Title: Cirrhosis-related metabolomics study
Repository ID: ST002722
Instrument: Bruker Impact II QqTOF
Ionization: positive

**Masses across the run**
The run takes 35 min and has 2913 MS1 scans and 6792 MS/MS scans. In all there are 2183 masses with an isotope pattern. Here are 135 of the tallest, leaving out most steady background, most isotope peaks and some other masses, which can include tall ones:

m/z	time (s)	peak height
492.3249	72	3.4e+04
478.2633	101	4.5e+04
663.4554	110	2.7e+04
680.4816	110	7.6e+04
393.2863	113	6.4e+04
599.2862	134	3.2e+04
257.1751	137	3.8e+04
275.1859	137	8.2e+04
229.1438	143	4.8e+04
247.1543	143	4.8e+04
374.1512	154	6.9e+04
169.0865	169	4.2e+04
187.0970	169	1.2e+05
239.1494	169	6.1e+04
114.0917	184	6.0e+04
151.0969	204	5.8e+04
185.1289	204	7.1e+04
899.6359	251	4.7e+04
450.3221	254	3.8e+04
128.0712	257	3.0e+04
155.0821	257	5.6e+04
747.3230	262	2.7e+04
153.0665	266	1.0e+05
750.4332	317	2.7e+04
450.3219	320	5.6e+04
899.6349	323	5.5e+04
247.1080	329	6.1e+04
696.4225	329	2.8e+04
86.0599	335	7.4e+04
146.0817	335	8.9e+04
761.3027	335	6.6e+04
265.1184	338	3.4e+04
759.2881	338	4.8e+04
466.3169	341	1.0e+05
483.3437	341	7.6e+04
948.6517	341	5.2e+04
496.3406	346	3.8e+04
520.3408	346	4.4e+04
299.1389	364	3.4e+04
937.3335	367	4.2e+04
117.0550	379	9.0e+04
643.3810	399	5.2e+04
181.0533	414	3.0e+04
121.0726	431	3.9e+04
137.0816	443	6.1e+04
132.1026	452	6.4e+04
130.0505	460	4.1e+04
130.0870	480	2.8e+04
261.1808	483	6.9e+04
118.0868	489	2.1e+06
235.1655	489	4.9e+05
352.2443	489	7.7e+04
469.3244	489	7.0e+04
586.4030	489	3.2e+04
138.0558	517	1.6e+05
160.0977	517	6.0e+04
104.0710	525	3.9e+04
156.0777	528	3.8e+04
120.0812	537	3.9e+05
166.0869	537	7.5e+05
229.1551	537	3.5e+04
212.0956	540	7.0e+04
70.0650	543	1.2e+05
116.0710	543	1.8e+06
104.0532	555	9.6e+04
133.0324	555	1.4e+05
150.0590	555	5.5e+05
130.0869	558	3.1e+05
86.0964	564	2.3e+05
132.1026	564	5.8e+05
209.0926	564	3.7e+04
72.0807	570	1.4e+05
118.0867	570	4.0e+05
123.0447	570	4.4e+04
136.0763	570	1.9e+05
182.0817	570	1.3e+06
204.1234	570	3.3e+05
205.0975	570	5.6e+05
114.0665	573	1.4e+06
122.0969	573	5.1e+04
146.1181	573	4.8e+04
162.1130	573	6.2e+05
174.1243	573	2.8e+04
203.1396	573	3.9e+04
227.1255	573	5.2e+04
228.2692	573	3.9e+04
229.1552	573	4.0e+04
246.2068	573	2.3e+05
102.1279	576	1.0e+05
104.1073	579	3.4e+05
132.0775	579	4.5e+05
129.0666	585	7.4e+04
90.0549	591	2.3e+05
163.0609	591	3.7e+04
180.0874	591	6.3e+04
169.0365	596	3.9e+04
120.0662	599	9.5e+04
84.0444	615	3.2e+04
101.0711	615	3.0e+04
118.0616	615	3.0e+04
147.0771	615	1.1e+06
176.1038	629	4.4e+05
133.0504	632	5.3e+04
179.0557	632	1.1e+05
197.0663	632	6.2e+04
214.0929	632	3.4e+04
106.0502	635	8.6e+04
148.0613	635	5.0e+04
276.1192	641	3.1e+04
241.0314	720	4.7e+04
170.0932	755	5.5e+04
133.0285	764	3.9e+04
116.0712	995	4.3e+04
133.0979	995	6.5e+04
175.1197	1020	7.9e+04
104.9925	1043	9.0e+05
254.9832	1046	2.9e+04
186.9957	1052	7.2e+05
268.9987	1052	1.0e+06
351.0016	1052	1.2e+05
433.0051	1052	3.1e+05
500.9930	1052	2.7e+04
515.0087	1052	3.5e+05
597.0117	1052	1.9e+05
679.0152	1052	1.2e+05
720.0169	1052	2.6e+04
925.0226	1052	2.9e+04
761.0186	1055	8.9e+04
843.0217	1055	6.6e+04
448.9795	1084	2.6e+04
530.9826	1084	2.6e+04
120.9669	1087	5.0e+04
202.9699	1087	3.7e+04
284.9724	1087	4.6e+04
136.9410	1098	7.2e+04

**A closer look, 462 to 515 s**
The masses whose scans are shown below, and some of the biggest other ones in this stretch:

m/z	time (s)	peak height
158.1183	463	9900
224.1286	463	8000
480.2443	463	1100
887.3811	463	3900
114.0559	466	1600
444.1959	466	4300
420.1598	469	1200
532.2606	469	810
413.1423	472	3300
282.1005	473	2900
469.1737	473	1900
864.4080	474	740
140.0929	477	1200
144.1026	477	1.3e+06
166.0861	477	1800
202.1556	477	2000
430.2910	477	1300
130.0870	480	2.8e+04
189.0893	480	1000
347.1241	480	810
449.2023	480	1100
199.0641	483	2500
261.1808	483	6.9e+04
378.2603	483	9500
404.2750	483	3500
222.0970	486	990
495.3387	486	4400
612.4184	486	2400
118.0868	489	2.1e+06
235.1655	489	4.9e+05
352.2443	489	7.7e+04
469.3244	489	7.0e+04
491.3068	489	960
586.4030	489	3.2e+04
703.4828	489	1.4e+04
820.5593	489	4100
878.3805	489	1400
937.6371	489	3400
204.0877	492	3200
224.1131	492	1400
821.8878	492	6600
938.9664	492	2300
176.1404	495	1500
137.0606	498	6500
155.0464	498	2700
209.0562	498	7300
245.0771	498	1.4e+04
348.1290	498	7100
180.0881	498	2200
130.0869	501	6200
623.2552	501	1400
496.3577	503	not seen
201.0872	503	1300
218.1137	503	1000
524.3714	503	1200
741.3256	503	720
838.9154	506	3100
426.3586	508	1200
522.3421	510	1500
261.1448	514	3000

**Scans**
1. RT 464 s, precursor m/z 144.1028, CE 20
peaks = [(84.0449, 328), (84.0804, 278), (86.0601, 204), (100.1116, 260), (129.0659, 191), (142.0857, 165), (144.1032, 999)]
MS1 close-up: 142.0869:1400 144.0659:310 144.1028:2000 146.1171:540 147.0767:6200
The ion is C7H14NO2+. (p = 0.91).
Peak formulas, by exact mass:
- 84.0449 C4H6NO+ loss of C3H8O
- 84.0804 C5H10N+ loss of C2H4O2
- 86.0601 C4H8NO+ loss of C3H6O
- 100.1116 C6H14N+ loss of CO2
- 144.1032 C7H14NO2+ precursor

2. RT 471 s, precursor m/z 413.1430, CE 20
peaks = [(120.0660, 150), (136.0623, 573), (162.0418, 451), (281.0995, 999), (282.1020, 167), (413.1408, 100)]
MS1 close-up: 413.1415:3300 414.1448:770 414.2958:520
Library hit: N6-Threonylcarbamoyladenosine; C15H20N6O8; [M+H]+; n1(C2OC(CO)C(O)C2O)cnc2c(NC(=O)NC(C(=O)O)C(C)O)ncnc21. Compound class: Nucleosides, nucleotides, and analogues > Purine nucleosides.
Peak formulas, by exact mass:
- 120.0660 C4H10NO3+ (piece *NC(C(=O)O)C(C)O)
- 413.1408 C15H21N6O8+ precursor

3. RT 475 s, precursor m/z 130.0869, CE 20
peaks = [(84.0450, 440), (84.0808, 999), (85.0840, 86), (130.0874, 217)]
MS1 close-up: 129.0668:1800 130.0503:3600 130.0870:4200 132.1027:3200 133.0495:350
Tentatively Pipecolic acid, O=C(O)C1CCCCN1 (C6H11NO2, [M+H]+). (p = 0.70). Class: Carboxylic acids and derivatives.
Structure candidates for C6H11NO2 [M+H]+, most likely first:
- Pipecolic acid, O=C(O)C1CCCCN1: 0.70
- none of these: 0.30
Peak formulas, by exact mass:
- 84.0450 C4H6NO+ loss of C2H6O
- 84.0808 C5H10N+ loss of CH2O2
- 130.0874 C6H12NO2+ precursor

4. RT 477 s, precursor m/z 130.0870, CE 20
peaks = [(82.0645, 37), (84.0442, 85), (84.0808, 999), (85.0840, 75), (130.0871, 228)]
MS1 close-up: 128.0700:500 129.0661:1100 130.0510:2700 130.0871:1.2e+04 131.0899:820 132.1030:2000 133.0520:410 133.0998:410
C6H12NO2+; most likely C6H11NO2 as [M+H]+. No structure assigned. (p = 0.99). Class: Carboxylic acids and derivatives.
Peak formulas, by exact mass:
- 84.0442 C4H6NO+ loss of C2H6O
- 84.0808 C5H10N+ loss of CH2O2
- 130.0871 C6H12NO2+ precursor

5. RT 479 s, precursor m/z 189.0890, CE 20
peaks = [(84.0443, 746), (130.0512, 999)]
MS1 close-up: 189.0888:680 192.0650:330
Tentatively Aceglutamide, CC(=O)NC(CCC(N)=O)C(=O)O (C7H12N2O4, [M+H]+). (p = 0.68). Class: Carboxylic acids and derivatives.
Structure candidates for C7H12N2O4 [M+H]+, most likely first:
- Aceglutamide, CC(=O)NC(CCC(N)=O)C(=O)O: 0.68
- none of these: 0.32
Peak formulas, by exact mass:
- 84.0443 C4H6NO+
- 130.0512 C5H8NO3+ loss of C2H5NO

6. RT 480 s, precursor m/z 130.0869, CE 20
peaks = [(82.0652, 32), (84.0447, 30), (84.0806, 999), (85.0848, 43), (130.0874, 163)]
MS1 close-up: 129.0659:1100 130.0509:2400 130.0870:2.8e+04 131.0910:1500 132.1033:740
C6H12NO2+; most likely C6H11NO2 as [M+H]+. No structure assigned. (p = 0.99). Class: Carboxylic acids and derivatives.
Peak formulas, by exact mass:
- 84.0806 C5H10N+ loss of CH2O2
- 130.0874 C6H12NO2+ precursor

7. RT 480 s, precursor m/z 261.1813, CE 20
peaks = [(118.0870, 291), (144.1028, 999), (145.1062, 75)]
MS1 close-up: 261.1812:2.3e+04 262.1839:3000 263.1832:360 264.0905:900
The ion is C12H25N2O4+. (p = 0.95).
Peak formulas, by exact mass:
- 118.0870 C5H12NO2+
- 144.1028 C7H14NO2+

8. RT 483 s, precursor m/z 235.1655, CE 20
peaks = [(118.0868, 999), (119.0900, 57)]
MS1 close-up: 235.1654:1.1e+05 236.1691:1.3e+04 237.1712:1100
The ion is C10H23N2O4+. (p = 0.97). Class: Carboxylic acids and derivatives.
Peak formulas, by exact mass:
- 118.0868 C5H12NO2+

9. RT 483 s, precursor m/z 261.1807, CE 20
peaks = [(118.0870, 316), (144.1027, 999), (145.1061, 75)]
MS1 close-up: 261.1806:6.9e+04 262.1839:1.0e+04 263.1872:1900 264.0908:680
The ion is C12H25N2O4+. (p = 0.95).
Peak formulas, by exact mass:
- 118.0870 C5H12NO2+
- 144.1027 C7H14NO2+

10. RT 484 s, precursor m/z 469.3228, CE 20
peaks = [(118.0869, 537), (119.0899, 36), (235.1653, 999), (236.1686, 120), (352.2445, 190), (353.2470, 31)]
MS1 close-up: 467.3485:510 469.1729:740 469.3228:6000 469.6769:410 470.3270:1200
Comes out with scan 8, and the two masses fit one molecule, C10H22N2O4, as [M+H]+ there and [2M+H]+ here. That would make the ion C20H45N4O8+.
Peak formulas, by exact mass:
- 118.0869 C5H12NO2+
- 235.1653 C10H23N2O4+
- 352.2445 C15H34N3O6+

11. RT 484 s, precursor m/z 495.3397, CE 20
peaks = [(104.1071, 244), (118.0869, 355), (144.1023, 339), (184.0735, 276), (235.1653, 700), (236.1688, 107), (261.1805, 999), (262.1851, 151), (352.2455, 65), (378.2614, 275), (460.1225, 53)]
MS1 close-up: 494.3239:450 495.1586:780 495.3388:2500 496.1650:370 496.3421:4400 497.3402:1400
Low-mass fragments fit 118.0869 C5H12NO2+, 104.1071 C5H14NO+. Often a marker: 104.1071 (choline); isomers are possible.

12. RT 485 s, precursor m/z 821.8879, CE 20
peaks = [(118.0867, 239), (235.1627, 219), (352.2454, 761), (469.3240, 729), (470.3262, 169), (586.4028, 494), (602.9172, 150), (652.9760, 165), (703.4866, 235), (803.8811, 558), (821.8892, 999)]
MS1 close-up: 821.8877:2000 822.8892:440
Losses from the precursor: H2O to 803.8811. Low-mass fragments fit 118.0867 C5H12NO2+.

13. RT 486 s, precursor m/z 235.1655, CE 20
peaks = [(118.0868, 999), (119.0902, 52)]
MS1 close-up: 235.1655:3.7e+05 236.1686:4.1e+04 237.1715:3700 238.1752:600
The ion is C10H23N2O4+. (p = 0.97). Class: Carboxylic acids and derivatives.
Peak formulas, by exact mass:
- 118.0868 C5H12NO2+

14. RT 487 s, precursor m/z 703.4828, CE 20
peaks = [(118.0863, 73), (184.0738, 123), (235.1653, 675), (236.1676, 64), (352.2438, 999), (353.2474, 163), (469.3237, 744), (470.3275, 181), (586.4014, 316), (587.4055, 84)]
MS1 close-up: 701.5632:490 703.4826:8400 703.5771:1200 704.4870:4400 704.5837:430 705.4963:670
The ion at 352.2438 would be the monomer if this is a proton-bound dimer. Formula candidates: C40H68N2O6P+, score 0.11. Low-mass fragments fit 118.0863 C5H12NO2+.

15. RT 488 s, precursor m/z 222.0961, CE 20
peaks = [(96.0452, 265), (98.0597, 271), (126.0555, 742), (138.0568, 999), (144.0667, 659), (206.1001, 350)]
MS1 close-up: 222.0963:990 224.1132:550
C8H16NO6+; most likely C8H15NO6 as [M+H]+. No structure assigned. (p = 0.94). Class: Organooxygen compounds.
Structure candidates for C8H15NO6 [M+H]+, most likely first:
- N-acetylglucosamine, CC(=O)NC1C(O)OC(CO)C(O)C1O: 0.36
- N-Acetyl-D-Mannosamine, CC(=O)NC(C=O)C(O)C(O)C(O)CO: 0.11
- CC(=O)NC(C(=O)C(O)CO)C(O)CO: 0.04
- none of these: 0.49
Peak formulas, by exact mass:
- 96.0452 C5H6NO+
- 98.0597 C5H8NO+
- 126.0555 C6H8NO2+
- 138.0568 C7H8NO2+
- 144.0667 C6H10NO3+ loss of C2H6O3

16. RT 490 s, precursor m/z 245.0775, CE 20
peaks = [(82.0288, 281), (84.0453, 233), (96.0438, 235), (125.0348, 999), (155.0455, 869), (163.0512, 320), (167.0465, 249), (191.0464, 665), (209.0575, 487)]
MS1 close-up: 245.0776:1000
C9H12N2O6, [M+H]+: Pseudouridine or an isomer (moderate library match). OCC1OC(c2cnc(O)nc2O)C(O)C1O. Belongs to Nucleoside and nucleotide analogues.
Peak formulas, by exact mass:
- 82.0288 C4H4NO+
- 84.0453 C4H6NO+
- 96.0438 C5H6NO+
- 125.0348 C5H5N2O2+
- 155.0455 C6H7N2O3+ loss of C3H6O3
- 163.0512 C8H7N2O2+
- 167.0465 C7H7N2O3+ loss of C2H6O3
- 191.0464 C9H7N2O3+ loss of 3 H2O
- 209.0575 C9H9N2O4+ loss of 2 H2O

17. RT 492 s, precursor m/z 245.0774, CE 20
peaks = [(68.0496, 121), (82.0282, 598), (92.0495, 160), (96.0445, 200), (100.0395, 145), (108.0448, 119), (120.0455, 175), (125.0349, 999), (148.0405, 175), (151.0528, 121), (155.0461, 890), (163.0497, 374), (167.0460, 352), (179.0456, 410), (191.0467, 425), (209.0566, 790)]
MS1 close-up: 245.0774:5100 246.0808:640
[M+H]+, C9H12N2O6, OCC1OC(c2cnc(O)nc2O)C(O)C1O, Pseudouridine [level 2]. Class: Nucleoside and nucleotide analogues.
Peak formulas, by exact mass:
- 82.0282 C4H4NO+
- 92.0495 C6H6N+
- 96.0445 C5H6NO+
- 100.0395 C4H6NO2+
- 108.0448 C6H6NO+
- 120.0455 C7H6NO+
- 125.0349 C5H5N2O2+
- 148.0405 C8H6NO2+
- 155.0461 C6H7N2O3+ loss of C3H6O3
- 163.0497 C8H7N2O2+
- 167.0460 C7H7N2O3+ loss of C2H6O3
- 179.0456 C8H7N2O3+
- 191.0467 C9H7N2O3+ loss of 3 H2O
- 209.0566 C9H9N2O4+ loss of 2 H2O

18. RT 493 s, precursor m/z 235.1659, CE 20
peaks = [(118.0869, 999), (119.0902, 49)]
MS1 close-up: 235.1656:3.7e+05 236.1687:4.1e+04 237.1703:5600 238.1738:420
The ion is C10H23N2O4+. (p = 0.97). Class: Carboxylic acids and derivatives.
Peak formulas, by exact mass:
- 118.0869 C5H12NO2+

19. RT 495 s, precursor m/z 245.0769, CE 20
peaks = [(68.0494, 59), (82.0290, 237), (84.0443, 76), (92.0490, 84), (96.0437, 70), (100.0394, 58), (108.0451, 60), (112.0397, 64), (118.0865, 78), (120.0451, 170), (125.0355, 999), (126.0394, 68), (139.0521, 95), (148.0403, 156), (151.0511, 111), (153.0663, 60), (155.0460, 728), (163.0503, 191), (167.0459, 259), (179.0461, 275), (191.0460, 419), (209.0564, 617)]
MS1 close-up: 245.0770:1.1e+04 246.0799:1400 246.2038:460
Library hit: Pseudouridine; C9H12N2O6; [M+H]+; OCC1OC(c2cnc(O)nc2O)C(O)C1O. Compound class: Nucleoside and nucleotide analogues.
Peak formulas, by exact mass:
- 82.0290 C4H4NO+
- 84.0443 C4H6NO+
- 92.0490 C6H6N+
- 96.0437 C5H6NO+
- 100.0394 C4H6NO2+
- 108.0451 C6H6NO+
- 112.0397 C5H6NO2+
- 120.0451 C7H6NO+
- 125.0355 C5H5N2O2+
- 139.0521 C6H7N2O2+
- 148.0403 C8H6NO2+
- 151.0511 C7H7N2O2+ loss of C2H6O4
- 153.0663 C7H9N2O2+ loss of C2H4O4
- 155.0460 C6H7N2O3+ loss of C3H6O3
- 163.0503 C8H7N2O2+
- 167.0459 C7H7N2O3+ loss of C2H6O3
- 179.0461 C8H7N2O3+
- 191.0460 C9H7N2O3+ loss of 3 H2O
- 209.0564 C9H9N2O4+ loss of 2 H2O

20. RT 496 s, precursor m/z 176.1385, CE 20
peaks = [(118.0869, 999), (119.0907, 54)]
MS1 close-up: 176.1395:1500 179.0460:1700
The ion is C7H18N3O2+. (p = 0.96).
Structure candidates for C7H17N3O2 [M+H]+, most likely first:
- 3-[bis(2-hydroxyethyl)amino]propanimidamide, N=C(N)CCN(CCO)CCO: 0.12
- none of these: 0.88
Peak formulas, by exact mass:
- 118.0869 C5H12NO2+ loss of C2H6N2

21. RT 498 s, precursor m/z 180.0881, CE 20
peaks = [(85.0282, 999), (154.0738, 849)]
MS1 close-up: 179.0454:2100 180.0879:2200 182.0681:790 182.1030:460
Tentative composition C6H14NO5+. This scan alone may not settle the call. (p = 0.81).
Peak formulas, by exact mass:
- 85.0282 C4H5O2+

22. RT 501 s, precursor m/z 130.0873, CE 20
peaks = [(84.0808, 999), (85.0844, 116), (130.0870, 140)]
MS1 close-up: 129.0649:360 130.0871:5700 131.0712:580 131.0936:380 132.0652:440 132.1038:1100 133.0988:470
C6H12NO2+; most likely C6H11NO2 as [M+H]+. No structure assigned. (p = 0.99). Class: Carboxylic acids and derivatives.
Structure candidates for C6H11NO2 [M+H]+, most likely first:
- Pipecolic acid, O=C(O)C1CCCCN1: 0.22
- cycloleucine, NC1(C(=O)O)CCCC1: 0.06
- 4-Methyl-2-pyroolidine carboxylic acid, CC1CNC(C(=O)O)C1: 0.03
- none of these: 0.69
Peak formulas, by exact mass:
- 84.0808 C5H10N+ loss of CH2O2
- 130.0870 C6H12NO2+ precursor

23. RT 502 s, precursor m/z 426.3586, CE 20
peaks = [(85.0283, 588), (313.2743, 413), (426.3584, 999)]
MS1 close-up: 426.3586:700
The ion is C25H48NO4+. (p = 0.95). Class: Fatty Acyls. This scan alone may not settle the call.
Peak formulas, by exact mass:
- 85.0283 C4H5O2+
- 313.2743 C19H37O3+
- 426.3584 C25H48NO4+ precursor

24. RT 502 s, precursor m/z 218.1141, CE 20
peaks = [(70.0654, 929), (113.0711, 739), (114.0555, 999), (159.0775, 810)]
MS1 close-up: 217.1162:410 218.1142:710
[M+H]+ of C8H15N3O4, probably Acetylcitrulline, CC(=O)NC(CCCNC(N)=O)C(=O)O. (p = 0.81). Class: Carboxylic acids and derivatives.
Structure candidates for C8H15N3O4 [M+H]+, most likely first:
- Acetylcitrulline, CC(=O)NC(CCCNC(N)=O)C(=O)O: 0.81
- none of these: 0.19
Peak formulas, by exact mass:
- 70.0654 C4H8N+
- 113.0711 C5H9N2O+
- 114.0555 C5H8NO2+
- 159.0775 C6H11N2O3+ (piece *C(CCCNC(N)=O)C(=O)O)

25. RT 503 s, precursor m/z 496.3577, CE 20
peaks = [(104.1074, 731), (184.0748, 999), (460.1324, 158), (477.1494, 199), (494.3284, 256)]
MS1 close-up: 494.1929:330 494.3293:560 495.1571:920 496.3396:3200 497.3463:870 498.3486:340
Formula candidates: C35H46NO+, score 0.27. Low-mass fragments fit 104.1074 C5H14NO+. Often a marker: 104.1074 (choline); isomers are possible.

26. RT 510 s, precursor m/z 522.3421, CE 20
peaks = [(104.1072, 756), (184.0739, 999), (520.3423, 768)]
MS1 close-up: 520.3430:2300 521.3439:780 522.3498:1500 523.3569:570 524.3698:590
Tentatively the lipid LPC 18:2 (C26H50NO7P, [M+H]+). The selected precursor is its M+2 isotope peak. (p = 0.54)

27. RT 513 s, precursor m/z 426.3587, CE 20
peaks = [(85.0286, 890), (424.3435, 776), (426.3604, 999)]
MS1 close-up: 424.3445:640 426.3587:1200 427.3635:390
The ion is C25H48NO4+. (p = 0.97). Class: Fatty Acyls.
Peak formulas, by exact mass:
- 85.0286 C4H5O2+
- 426.3604 C25H48NO4+ precursor

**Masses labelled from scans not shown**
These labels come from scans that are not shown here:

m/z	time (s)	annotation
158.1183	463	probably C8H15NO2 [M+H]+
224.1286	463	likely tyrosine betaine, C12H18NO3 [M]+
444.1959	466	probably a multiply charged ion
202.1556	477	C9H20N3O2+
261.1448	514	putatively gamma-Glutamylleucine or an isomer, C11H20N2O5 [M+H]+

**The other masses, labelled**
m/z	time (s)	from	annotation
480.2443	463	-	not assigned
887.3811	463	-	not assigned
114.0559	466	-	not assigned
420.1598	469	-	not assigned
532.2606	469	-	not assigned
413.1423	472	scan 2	putatively N6-Threonylcarbamoyladenosine, C15H20N6O8 [M+H]+
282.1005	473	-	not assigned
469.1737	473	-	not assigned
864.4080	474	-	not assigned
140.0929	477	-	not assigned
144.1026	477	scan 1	C7H14NO2+
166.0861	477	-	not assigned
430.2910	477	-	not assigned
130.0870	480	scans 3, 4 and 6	tentatively Pipecolic acid, C6H11NO2 [M+H]+
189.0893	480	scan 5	tentatively Aceglutamide, C7H12N2O4 [M+H]+
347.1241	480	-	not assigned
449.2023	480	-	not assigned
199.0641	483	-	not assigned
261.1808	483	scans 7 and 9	C12H25N2O4+
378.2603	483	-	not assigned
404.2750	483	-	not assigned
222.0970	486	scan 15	probably C8H15NO6 [M+H]+
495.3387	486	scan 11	not assigned
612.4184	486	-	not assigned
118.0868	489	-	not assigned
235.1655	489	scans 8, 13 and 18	C10H23N2O4+, which with 469.3244 and 491.3068 fits [M+H]+ of C10H22N2O4
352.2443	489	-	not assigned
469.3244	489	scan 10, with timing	probably [2M+H]+ of the molecule that gives 235.1655 (C10H22N2O4)
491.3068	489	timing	probably [2M+Na]+ of the molecule that gives 235.1655 (C10H22N2O4)
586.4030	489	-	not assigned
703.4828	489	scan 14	not assigned
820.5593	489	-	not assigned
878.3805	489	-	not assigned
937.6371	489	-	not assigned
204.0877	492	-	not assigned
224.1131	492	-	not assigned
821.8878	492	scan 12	not assigned
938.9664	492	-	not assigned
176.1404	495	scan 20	C7H18N3O2+
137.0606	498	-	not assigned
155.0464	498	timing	probably an in-source fragment of the molecule that gives 245.0771 (putatively Pseudouridine)
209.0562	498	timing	probably [M+H-2H2O]+ of the molecule that gives 245.0771 (putatively Pseudouridine)
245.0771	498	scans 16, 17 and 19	putatively Pseudouridine, C9H12N2O6 [M+H]+
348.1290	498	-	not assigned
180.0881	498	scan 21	tentatively C6H14NO5+
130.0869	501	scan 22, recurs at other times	probably C6H11NO2 [M+H]+ (perhaps background, or a peak's tail)
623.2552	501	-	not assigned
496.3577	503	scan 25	not assigned
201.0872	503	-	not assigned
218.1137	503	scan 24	likely Acetylcitrulline, C8H15N3O4 [M+H]+
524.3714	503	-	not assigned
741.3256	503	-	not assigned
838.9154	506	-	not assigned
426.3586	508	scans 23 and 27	probably C25H48NO4+
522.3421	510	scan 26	perhaps an isotope peak of C26H51NO7P+

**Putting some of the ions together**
- At 489 s, 3 masses probably come from one molecule, C10H22N2O4: 235.1655 [M+H]+, 469.3244 [2M+H]+ and 491.3068 [2M+Na]+.
- At 498 s, 3 masses probably come from one molecule, putatively Pseudouridine (C9H12N2O6): 245.0771 [M+H]+, 209.0562 [M+H-2H2O]+ and 155.0464 fragment.